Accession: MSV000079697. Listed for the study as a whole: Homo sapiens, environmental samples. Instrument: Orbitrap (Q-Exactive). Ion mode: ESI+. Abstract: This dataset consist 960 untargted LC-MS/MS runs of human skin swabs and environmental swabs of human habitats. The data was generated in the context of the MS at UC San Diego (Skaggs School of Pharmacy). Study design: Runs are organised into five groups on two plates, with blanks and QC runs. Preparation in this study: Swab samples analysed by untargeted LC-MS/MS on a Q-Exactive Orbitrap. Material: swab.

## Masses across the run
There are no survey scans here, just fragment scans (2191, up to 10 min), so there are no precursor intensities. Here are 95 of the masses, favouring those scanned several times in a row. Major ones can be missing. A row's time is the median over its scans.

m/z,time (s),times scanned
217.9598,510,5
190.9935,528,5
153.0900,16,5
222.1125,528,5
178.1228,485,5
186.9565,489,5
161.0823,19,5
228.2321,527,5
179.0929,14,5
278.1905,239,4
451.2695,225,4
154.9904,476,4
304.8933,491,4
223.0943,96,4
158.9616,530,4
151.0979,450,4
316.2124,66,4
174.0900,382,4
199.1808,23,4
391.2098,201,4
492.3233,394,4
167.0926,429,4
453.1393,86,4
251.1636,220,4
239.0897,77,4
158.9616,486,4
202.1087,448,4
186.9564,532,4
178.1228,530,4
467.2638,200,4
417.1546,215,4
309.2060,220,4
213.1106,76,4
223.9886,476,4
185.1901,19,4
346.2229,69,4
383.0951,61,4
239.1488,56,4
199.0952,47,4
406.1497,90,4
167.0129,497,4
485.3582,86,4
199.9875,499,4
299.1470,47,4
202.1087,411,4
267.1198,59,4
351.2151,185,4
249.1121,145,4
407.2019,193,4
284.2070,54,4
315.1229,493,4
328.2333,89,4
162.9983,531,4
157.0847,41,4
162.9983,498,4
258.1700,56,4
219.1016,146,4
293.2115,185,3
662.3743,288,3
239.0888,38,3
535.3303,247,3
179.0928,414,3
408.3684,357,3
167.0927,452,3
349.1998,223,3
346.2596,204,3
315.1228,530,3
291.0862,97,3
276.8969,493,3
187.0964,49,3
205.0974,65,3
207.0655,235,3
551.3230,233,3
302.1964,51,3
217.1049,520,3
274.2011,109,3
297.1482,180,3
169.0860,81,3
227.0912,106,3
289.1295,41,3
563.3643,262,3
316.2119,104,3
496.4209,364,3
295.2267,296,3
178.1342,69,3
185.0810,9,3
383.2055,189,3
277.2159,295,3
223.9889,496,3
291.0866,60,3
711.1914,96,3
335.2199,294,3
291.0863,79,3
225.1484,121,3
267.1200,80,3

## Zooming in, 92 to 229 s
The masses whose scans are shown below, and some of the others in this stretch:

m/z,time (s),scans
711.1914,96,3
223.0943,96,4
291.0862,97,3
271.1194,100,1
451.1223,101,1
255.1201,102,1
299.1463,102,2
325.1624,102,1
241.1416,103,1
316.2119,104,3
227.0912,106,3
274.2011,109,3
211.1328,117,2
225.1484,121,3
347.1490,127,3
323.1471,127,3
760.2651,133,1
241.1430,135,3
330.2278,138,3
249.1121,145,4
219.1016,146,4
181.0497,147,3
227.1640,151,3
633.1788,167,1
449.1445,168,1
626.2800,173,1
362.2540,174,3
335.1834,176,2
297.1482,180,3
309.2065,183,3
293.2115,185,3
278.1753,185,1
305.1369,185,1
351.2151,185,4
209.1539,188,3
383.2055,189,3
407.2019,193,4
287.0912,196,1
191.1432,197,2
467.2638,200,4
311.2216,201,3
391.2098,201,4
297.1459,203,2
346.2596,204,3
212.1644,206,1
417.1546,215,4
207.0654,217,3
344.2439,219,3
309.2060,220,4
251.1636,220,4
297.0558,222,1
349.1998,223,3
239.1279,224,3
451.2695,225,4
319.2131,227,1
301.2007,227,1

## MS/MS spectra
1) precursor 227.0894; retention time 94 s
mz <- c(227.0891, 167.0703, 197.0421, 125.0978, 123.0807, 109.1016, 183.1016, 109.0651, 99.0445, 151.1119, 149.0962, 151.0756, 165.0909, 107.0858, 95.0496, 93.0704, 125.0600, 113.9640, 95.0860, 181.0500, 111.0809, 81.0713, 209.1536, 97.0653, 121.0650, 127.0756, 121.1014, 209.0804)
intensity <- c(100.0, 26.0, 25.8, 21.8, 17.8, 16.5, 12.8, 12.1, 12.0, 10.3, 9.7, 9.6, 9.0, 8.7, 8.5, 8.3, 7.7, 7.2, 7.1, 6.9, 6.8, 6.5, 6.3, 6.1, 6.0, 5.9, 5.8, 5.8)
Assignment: Likely formula C9H16O5 ([M+Na]+, ion C9H16NaO5+). Another ion of the same compound would help confirm this.
Peak assignments:
  m/z 93.0704 C7H9+
  m/z 95.0496 C6H7O+
  m/z 95.0860 C7H11+
  m/z 97.0653 C6H9O+
  m/z 99.0445 C5H7O2+
  m/z 107.0858 C8H11+
  m/z 109.0651 C7H9O+
  m/z 109.1016 C8H13+
  m/z 111.0809 C7H11O+
  m/z 121.0650 C8H9O+
  m/z 125.0600 C7H9O2+
  m/z 127.0756 C7H11O2+
  m/z 151.0756 C9H11O2+
  m/z 167.0703 C9H11O3+
  m/z 197.0421 C7H10NaO5+
  m/z 227.0891 C9H16NaO5+ precursor

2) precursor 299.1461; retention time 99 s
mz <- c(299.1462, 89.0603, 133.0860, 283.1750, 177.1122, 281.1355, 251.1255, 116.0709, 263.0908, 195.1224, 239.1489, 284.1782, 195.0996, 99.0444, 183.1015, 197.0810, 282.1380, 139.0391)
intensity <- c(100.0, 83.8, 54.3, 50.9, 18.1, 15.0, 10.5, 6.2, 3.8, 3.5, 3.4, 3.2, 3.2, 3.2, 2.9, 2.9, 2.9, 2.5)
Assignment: Best ion formula, uncertain: C13H24NaO6+. This scan alone may not settle the call.
Peak assignments:
  m/z 89.0603 C4H9O2+
  m/z 133.0860 C6H13O3+
  m/z 177.1122 C8H17O4+
  m/z 195.1224 C8H19O5+
  m/z 239.1489 C10H23O6+
  m/z 251.1255 C12H20NaO4+
  m/z 281.1355 C13H22NaO5+
  m/z 299.1462 C13H24NaO6+ precursor

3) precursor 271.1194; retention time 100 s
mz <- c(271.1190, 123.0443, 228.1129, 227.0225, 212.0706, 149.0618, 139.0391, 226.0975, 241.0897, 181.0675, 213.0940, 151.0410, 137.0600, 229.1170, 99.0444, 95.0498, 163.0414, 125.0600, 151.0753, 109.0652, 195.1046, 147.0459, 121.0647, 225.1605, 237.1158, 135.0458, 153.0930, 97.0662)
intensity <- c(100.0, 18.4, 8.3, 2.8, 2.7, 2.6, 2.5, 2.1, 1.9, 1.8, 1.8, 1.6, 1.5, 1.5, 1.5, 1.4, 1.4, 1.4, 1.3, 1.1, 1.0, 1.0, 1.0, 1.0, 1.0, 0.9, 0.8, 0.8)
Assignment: Neutral losses: HNCO to 228.1129, CH3NO to 226.0975. Tentative formulas, best first: C14H15N4O2+ 0.87. The first would be C14H14N4O2 as [M+H]+. Assuming C14H15N4O2+: assigned ions: 228.1129 C13H14N3O+, 226.0975 C13H12N3O+, 212.0706 C13H10NO2+, 151.0753 C9H11O2+, 137.0600 C8H9O2+, 125.0600 C7H9O2+, 123.0443 C7H7O2+, 121.0647 C8H9O+, 109.0652 C7H9O+, 99.0444 C5H7O2+, 95.0498 C6H7O+. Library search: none.

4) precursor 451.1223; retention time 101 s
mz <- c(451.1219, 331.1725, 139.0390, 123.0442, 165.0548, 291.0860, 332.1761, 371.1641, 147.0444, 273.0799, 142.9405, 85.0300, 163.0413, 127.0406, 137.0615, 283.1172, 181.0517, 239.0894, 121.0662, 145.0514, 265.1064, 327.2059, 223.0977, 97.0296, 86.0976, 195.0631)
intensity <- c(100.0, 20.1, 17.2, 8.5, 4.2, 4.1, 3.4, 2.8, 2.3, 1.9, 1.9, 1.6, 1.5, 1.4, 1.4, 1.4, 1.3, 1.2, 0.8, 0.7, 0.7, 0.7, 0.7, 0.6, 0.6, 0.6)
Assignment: Fragments with one fitting formula: 139.0390 C7H7O3+, 123.0442 C7H7O2+. No confident formula. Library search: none.

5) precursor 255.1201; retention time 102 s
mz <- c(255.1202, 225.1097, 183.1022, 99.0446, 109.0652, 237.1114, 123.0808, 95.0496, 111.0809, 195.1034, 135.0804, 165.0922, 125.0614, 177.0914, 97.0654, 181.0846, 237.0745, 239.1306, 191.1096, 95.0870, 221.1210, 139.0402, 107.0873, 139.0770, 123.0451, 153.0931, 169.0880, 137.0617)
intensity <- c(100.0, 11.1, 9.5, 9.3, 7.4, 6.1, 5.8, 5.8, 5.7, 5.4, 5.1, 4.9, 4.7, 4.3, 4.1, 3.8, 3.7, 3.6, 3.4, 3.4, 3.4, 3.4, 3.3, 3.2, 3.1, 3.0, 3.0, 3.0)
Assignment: Best ion formula, uncertain: C11H20NaO5+. Another ion of the same compound would help confirm this.

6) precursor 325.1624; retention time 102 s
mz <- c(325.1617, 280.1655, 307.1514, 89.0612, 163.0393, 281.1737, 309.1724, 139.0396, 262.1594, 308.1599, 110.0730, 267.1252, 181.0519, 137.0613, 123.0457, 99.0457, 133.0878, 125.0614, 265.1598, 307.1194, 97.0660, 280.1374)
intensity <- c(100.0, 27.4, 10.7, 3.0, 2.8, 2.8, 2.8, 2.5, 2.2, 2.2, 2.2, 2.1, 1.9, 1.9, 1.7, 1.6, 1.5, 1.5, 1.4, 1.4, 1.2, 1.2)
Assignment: Likely formula C15H26O6 ([M+Na]+, ion C15H26NaO6+). This scan alone may not settle the call.
Peak assignments:
  m/z 139.0396 C7H7O3+
  m/z 163.0393 C9H7O3+
  m/z 281.1737 C14H26NaO4+
  m/z 307.1514 C15H24NaO5+
  m/z 325.1617 C15H26NaO6+ precursor

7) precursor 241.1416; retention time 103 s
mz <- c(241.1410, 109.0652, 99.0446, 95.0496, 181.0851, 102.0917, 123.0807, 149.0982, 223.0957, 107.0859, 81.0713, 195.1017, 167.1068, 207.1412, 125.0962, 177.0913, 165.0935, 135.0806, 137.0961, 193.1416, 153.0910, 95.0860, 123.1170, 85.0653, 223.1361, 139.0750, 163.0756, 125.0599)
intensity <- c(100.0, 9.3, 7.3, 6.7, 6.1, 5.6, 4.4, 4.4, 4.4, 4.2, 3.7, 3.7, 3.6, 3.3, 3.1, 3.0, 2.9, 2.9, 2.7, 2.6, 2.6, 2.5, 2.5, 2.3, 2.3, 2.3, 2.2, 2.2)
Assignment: Best ion formula, uncertain: C11H22NaO4+. This scan alone may not settle the call.
Peak assignments:
  m/z 85.0653 C5H9O+
  m/z 95.0496 C6H7O+
  m/z 95.0860 C7H11+
  m/z 99.0446 C5H7O2+
  m/z 107.0859 C8H11+
  m/z 109.0652 C7H9O+
  m/z 123.1170 C9H15+
  m/z 125.0599 C7H9O2+
  m/z 137.0961 C9H13O+
  m/z 139.0750 C8H11O2+
  m/z 153.0910 C9H13O2+
  m/z 167.1068 C10H15O2+
  m/z 241.1410 C11H22NaO4+ precursor

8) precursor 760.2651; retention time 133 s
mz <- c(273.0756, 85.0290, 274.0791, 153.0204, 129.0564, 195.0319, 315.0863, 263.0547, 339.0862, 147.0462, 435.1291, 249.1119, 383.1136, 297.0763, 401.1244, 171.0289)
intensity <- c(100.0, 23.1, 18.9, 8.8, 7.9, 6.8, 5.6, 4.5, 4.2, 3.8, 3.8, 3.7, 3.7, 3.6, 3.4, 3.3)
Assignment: Likely formula C33H42O19 ([M+NH4]+, ion C33H46NO19+). Class: Flavonoids.
Ranked candidates for C33H42O19 [M+NH4]+:
  CC1OC(OCC2OC(Oc3cc(O)c4c(c3)OC(c3ccc(OC5OC(CO)C(O)C(O)C5O)cc3)CC4=O)C(O)C(O)C2O)C(O)C(O)C1O (0.16)
  CC1OC(OC2C(Oc3cc(O)c4c(c3)OC(c3ccc(O)cc3)CC4=O)OC(CO)C(O)C2O)C(O)C(O)C1OC1OC(CO)C(O)C(O)C1O (0.11)
  CC1OC(OC2C(Oc3cc(O)c4c(c3)OC(c3ccc(OC5OC(CO)C(O)C(O)C5O)cc3)CC4=O)OC(CO)C(O)C2O)C(O)C(O)C1O (0.09)
  other (0.64)
Peak assignments:
  m/z 85.0290 C4H5O2+
  m/z 263.0547 C13H11O6+
  m/z 273.0756 C15H13O5+
  m/z 315.0863 C17H15O6+
  m/z 339.0862 C19H15O6+

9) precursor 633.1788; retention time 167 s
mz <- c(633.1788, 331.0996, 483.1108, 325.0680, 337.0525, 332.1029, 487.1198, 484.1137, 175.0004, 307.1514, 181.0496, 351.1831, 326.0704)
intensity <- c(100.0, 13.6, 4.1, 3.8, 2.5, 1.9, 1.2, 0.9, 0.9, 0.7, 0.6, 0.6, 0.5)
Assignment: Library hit: Hesperidin; C28H34O15; [M+Na]+; COc1ccc(C2CC(=O)c3c(O)cc(OC4OC(COC5OC(C)C(O)C(O)C5O)C(O)C(O)C4O)cc3O2)cc1O. Isomers are not excluded. Compound class: Phenylpropanoids and polyketides > Flavonoids.
Peak assignments:
  m/z 175.0004 C7H4NaO4+
  m/z 325.0680 C16H14NaO6+
  m/z 331.0996 C12H20NaO9+
  m/z 337.0525 C13H14NaO9+
  m/z 483.1108 C19H24NaO13+
  m/z 487.1198 C22H24NaO11+
  m/z 633.1788 C28H34NaO15+ precursor

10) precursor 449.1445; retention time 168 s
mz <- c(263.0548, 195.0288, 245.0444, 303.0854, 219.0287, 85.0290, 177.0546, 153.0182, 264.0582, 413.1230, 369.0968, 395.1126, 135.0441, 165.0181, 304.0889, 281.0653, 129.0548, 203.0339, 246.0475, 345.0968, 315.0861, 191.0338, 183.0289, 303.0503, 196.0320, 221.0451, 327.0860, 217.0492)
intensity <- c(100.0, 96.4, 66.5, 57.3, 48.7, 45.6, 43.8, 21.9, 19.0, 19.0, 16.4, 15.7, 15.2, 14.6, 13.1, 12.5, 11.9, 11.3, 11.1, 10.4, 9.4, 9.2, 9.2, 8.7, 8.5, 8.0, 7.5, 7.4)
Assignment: Composition C22H25O10+; not identified further. Class: Flavonoids.
Peak assignments:
  m/z 85.0290 C4H5O2+
  m/z 129.0548 C6H9O3+
  m/z 135.0441 C8H7O2+
  m/z 153.0182 C7H5O4+
  m/z 165.0181 C8H5O4+
  m/z 177.0546 C10H9O3+
  m/z 183.0289 C8H7O5+
  m/z 191.0338 C10H7O4+
  m/z 195.0288 C9H7O5+
  m/z 203.0339 C11H7O4+
  m/z 217.0492 C12H9O4+
  m/z 219.0287 C11H7O5+
  m/z 221.0451 C11H9O5+
  m/z 245.0444 C13H9O5+
  m/z 263.0548 C13H11O6+
  m/z 281.0653 C13H13O7+
  m/z 303.0503 C15H11O7+
  m/z 303.0854 C16H15O6+
  m/z 315.0861 C17H15O6+
  m/z 327.0860 C18H15O6+
  m/z 345.0968 C18H17O7+
  m/z 369.0968 C20H17O7+
  m/z 395.1126 C22H19O7+
  m/z 413.1230 C22H21O8+

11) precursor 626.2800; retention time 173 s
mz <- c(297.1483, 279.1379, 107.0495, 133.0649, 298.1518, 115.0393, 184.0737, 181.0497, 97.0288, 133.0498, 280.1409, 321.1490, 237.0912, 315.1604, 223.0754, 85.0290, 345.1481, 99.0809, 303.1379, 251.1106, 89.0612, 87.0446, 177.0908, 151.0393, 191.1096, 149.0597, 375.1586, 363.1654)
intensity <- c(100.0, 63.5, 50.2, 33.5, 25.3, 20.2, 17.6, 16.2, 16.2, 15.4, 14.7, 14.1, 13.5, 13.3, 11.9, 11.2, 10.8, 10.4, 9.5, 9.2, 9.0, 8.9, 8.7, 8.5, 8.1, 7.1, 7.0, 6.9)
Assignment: Likely formula C30H40O13 ([M+NH4]+, ion C30H44NO13+). Class: Lignan glycosides.
Peak assignments:
  m/z 85.0290 C4H5O2+
  m/z 87.0446 C4H7O2+
  m/z 97.0288 C5H5O2+
  m/z 99.0809 C6H11O+
  m/z 107.0495 C7H7O+
  m/z 115.0393 C5H7O3+
  m/z 133.0498 C5H9O4+
  m/z 133.0649 C9H9O+
  m/z 149.0597 C9H9O2+
  m/z 151.0393 C8H7O3+
  m/z 177.0908 C11H13O2+
  m/z 181.0497 C9H9O4+
  m/z 223.0754 C15H11O2+
  m/z 237.0912 C16H13O2+
  m/z 279.1379 C19H19O2+
  m/z 297.1483 C19H21O3+
  m/z 303.1379 C21H19O2+
  m/z 315.1604 C19H23O4+
  m/z 321.1490 C21H21O3+
  m/z 363.1654 C16H27O9+

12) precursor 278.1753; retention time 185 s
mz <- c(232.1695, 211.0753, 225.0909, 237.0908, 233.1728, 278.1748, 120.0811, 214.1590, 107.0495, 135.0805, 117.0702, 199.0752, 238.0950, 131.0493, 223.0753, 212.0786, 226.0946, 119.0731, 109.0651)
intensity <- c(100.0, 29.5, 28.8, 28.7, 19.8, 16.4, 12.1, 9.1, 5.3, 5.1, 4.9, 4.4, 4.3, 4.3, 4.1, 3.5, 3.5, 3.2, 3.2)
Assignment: Likely formula C16H23NO3 ([M+H]+, ion C16H24NO3+). Class: Carboxylic acids and derivatives.
Peak assignments:
  m/z 107.0495 C7H7O+
  m/z 117.0702 C9H9+
  m/z 120.0811 C8H10N+
  m/z 131.0493 C9H7O+
  m/z 214.1590 C15H20N+
  m/z 232.1695 C15H22NO+
  m/z 278.1748 C16H24NO3+ precursor

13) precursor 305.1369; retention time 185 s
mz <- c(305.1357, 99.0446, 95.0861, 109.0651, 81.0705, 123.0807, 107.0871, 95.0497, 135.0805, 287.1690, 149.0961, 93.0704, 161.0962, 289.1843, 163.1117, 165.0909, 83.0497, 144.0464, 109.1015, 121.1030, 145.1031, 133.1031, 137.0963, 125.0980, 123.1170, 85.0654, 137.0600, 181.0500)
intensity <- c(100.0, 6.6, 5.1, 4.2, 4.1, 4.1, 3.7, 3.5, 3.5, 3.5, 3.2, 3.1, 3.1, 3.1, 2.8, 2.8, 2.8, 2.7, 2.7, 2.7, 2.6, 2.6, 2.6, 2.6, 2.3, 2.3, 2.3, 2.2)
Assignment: Likely formula C15H22O5 ([M+Na]+, ion C15H22NaO5+).
Peak assignments:
  m/z 81.0705 C6H9+
  m/z 83.0497 C5H7O+
  m/z 85.0654 C5H9O+
  m/z 93.0704 C7H9+
  m/z 95.0497 C6H7O+
  m/z 95.0861 C7H11+
  m/z 99.0446 C5H7O2+
  m/z 109.0651 C7H9O+
  m/z 109.1015 C8H13+
  m/z 123.1170 C9H15+
  m/z 137.0600 C8H9O2+
  m/z 137.0963 C9H13O+
  m/z 149.0961 C10H13O+
  m/z 161.0962 C11H13O+
  m/z 163.1117 C11H15O+
  m/z 165.0909 C10H13O2+
  m/z 181.0500 C9H9O4+
  m/z 305.1357 C15H22NaO5+ precursor

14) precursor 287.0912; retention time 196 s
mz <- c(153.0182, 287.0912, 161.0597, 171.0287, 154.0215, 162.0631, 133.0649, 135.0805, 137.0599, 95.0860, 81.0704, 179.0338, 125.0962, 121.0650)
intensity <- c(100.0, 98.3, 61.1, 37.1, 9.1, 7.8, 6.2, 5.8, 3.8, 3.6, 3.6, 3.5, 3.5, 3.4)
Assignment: Tentative: isosakuranetin (C16H14O5, [M+H]+), COc1ccc(C2CC(=O)c3c(O)cc(O)cc3O2)cc1, or a close isomer. Belongs to Flavonoids.
Peak assignments:
  m/z 121.0650 C8H9O+
  m/z 133.0649 C9H9O+
  m/z 137.0599 C8H9O2+
  m/z 153.0182 C7H5O4+
  m/z 161.0597 C10H9O2+
  m/z 171.0287 C7H7O5+
  m/z 179.0338 C9H7O4+
  m/z 287.0912 C16H15O5+ precursor

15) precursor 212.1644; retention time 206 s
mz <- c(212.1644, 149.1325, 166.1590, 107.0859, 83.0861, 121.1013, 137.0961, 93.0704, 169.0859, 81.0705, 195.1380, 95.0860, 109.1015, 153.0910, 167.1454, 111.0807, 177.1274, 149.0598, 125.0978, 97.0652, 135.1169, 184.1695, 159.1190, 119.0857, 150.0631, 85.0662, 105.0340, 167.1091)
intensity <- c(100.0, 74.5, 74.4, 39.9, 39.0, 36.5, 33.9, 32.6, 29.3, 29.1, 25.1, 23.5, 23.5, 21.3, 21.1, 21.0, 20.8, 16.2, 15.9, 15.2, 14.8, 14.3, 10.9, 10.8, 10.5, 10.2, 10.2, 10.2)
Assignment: Composition C12H22NO2+; not identified further.
Peak assignments:
  m/z 81.0705 C6H9+
  m/z 83.0861 C6H11+
  m/z 93.0704 C7H9+
  m/z 95.0860 C7H11+
  m/z 97.0652 C6H9O+
  m/z 105.0340 C7H5O+
  m/z 107.0859 C8H11+
  m/z 109.1015 C8H13+
  m/z 111.0807 C7H11O+
  m/z 119.0857 C9H11+
  m/z 121.1013 C9H13+
  m/z 135.1169 C10H15+
  m/z 137.0961 C9H13O+
  m/z 149.1325 C11H17+
  m/z 153.0910 C9H13O2+
  m/z 166.1590 C11H20N+
  m/z 177.1274 C12H17O+
  m/z 184.1695 C11H22NO+
  m/z 195.1380 C12H19O2+
  m/z 212.1644 C12H22NO2+ precursor

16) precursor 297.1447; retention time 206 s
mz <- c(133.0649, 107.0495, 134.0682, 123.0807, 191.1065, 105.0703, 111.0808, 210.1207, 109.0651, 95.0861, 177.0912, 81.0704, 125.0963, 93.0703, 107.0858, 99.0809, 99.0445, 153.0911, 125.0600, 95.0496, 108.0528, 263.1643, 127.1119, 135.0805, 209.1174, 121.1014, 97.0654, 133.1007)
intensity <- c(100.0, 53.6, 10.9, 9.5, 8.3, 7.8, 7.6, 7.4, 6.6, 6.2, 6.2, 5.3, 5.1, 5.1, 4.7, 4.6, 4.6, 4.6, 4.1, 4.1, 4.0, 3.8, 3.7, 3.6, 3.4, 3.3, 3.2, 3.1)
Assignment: Formula C14H20N2O5 ([M+H]+), rings plus double bonds: 6. No structure assigned.
Peak assignments:
  m/z 81.0704 C6H9+
  m/z 93.0703 C7H9+
  m/z 95.0496 C6H7O+
  m/z 95.0861 C7H11+
  m/z 99.0445 C5H7O2+
  m/z 99.0809 C6H11O+
  m/z 105.0703 C8H9+
  m/z 107.0495 C7H7O+
  m/z 107.0858 C8H11+
  m/z 109.0651 C7H9O+
  m/z 111.0808 C7H11O+
  m/z 125.0600 C7H9O2+
  m/z 133.0649 C9H9O+
  m/z 153.0911 C9H13O2+
  m/z 177.0912 C11H13O2+
  m/z 191.1065 C12H15O2+

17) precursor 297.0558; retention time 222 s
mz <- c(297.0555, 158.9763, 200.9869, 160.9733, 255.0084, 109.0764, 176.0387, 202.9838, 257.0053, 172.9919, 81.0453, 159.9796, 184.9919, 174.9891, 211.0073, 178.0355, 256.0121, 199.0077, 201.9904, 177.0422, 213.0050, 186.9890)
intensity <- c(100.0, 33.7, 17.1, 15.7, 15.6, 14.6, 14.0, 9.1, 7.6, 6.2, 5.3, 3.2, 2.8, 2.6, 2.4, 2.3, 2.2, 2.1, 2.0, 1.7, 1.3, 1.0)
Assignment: C14H14Cl2N2O, seen as [M+H]+; assigned to imazalil, C=CCOC(Cn1ccnc1)c1ccc(Cl)cc1Cl. Class: Benzene and substituted derivatives.
Ranked candidates for C14H14Cl2N2O [M+H]+:
  imazalil, C=CCOC(Cn1ccnc1)c1ccc(Cl)cc1Cl (1.00)
  other (0.00)
Peak assignments:
  m/z 81.0453 C4H5N2+
  m/z 109.0764 C6H9N2+
  m/z 158.9763 C7H5Cl2+
  m/z 172.9919 C8H7Cl2+
  m/z 176.0387 C11H9Cl+•
  m/z 184.9919 C9H7Cl2+
  m/z 199.0077 C10H9Cl2+
  m/z 200.9869 C9H7Cl2O+
  m/z 211.0073 C11H9Cl2+
  m/z 255.0084 C11H9Cl2N2O+
  m/z 297.0555 C14H15Cl2N2O+ precursor

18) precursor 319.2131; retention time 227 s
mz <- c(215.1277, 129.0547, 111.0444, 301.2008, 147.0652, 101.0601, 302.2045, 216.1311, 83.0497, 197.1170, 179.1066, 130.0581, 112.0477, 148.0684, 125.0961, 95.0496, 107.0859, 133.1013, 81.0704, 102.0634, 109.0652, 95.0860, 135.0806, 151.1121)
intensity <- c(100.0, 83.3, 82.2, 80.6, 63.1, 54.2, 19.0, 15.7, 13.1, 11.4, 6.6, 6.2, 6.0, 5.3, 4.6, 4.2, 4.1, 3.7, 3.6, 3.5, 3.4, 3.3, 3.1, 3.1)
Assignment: Likely formula C16H30O6 ([M+H]+, ion C16H31O6+). Class: Fatty Acyls.
Ranked candidates for C16H30O6 [M+H]+:
  bis(3-hydroxy-2,2-dimethylpropyl) hexanedioate, CC(C)(CO)COC(=O)CCCCC(=O)OCC(C)(C)CO (0.21)
  bis(5-hydroxypentyl) hexanedioate, O=C(CCCCC(=O)OCCCCCO)OCCCCCO (0.05)
  other (0.74)
Peak assignments:
  m/z 83.0497 C5H7O+
  m/z 95.0496 C6H7O+
  m/z 101.0601 C5H9O2+
  m/z 107.0859 C8H11+
  m/z 111.0444 C6H7O2+
  m/z 129.0547 C6H9O3+
  m/z 147.0652 C6H11O4+
  m/z 215.1277 C11H19O4+
  m/z 301.2008 C16H29O5+

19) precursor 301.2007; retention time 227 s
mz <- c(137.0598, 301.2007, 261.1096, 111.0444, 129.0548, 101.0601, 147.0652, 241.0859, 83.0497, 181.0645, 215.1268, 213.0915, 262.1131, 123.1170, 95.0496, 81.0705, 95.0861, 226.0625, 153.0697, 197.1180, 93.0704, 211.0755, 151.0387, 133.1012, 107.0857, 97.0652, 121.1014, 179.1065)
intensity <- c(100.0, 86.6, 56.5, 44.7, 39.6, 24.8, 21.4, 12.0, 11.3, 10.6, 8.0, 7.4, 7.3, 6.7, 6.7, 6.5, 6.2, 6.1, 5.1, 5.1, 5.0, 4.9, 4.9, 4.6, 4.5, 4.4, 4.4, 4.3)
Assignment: Composition C16H29O5+; not identified further.
Peak assignments:
  m/z 81.0705 C6H9+
  m/z 83.0497 C5H7O+
  m/z 93.0704 C7H9+
  m/z 95.0496 C6H7O+
  m/z 95.0861 C7H11+
  m/z 97.0652 C6H9O+
  m/z 101.0601 C5H9O2+
  m/z 107.0857 C8H11+
  m/z 111.0444 C6H7O2+
  m/z 121.1014 C9H13+
  m/z 123.1170 C9H15+
  m/z 129.0548 C6H9O3+
  m/z 133.1012 C10H13+
  m/z 137.0598 C8H9O2+
  m/z 147.0652 C6H11O4+
  m/z 151.0387 C8H7O3+
  m/z 153.0697 C12H9+
  m/z 197.1180 C11H17O3+
  m/z 301.2007 C16H29O5+ precursor

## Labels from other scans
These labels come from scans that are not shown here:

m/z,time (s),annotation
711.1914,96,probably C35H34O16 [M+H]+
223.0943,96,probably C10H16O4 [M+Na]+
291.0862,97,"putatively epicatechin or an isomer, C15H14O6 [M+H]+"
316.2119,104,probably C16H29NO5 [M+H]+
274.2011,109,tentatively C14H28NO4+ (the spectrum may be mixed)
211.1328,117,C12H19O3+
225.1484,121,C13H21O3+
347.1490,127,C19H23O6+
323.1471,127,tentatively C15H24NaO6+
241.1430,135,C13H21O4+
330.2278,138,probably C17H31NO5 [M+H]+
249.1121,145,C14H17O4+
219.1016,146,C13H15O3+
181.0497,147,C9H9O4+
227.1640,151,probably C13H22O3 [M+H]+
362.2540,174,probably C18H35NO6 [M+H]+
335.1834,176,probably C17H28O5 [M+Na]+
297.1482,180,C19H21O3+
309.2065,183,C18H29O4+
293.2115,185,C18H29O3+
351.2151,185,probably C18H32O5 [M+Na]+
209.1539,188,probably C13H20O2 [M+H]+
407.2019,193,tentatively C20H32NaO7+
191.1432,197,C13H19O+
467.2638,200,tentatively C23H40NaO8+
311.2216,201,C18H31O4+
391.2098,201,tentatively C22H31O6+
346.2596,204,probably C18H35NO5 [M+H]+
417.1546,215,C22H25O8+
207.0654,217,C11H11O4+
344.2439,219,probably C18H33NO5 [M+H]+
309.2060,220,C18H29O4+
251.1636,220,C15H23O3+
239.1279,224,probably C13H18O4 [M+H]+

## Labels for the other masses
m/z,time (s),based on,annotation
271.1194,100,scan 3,unassigned
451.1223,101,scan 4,unassigned
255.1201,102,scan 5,tentatively C11H20NaO5+
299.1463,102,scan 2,tentatively C13H24NaO6+
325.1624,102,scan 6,probably C15H26O6 [M+Na]+
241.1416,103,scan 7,tentatively C11H22NaO4+
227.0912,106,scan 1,probably C9H16O5 [M+Na]+
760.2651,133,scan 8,probably C33H42O19 [M+NH4]+
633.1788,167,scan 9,"putatively Hesperidin or an isomer, C28H34O15 [M+Na]+"
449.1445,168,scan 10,C22H25O10+
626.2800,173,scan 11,probably C30H40O13 [M+NH4]+
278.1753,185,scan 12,probably C16H23NO3 [M+H]+
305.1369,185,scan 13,probably C15H22O5 [M+Na]+
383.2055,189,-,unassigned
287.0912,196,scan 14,"tentatively isosakuranetin or an isomer, C16H14O5 [M+H]+"
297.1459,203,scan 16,probably C14H20N2O5 [M+H]+
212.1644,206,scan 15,C12H22NO2+
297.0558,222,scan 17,"imazalil, C14H14Cl2N2O [M+H]+"
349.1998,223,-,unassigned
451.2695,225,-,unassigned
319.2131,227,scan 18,probably C16H30O6 [M+H]+
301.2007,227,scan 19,C16H29O5+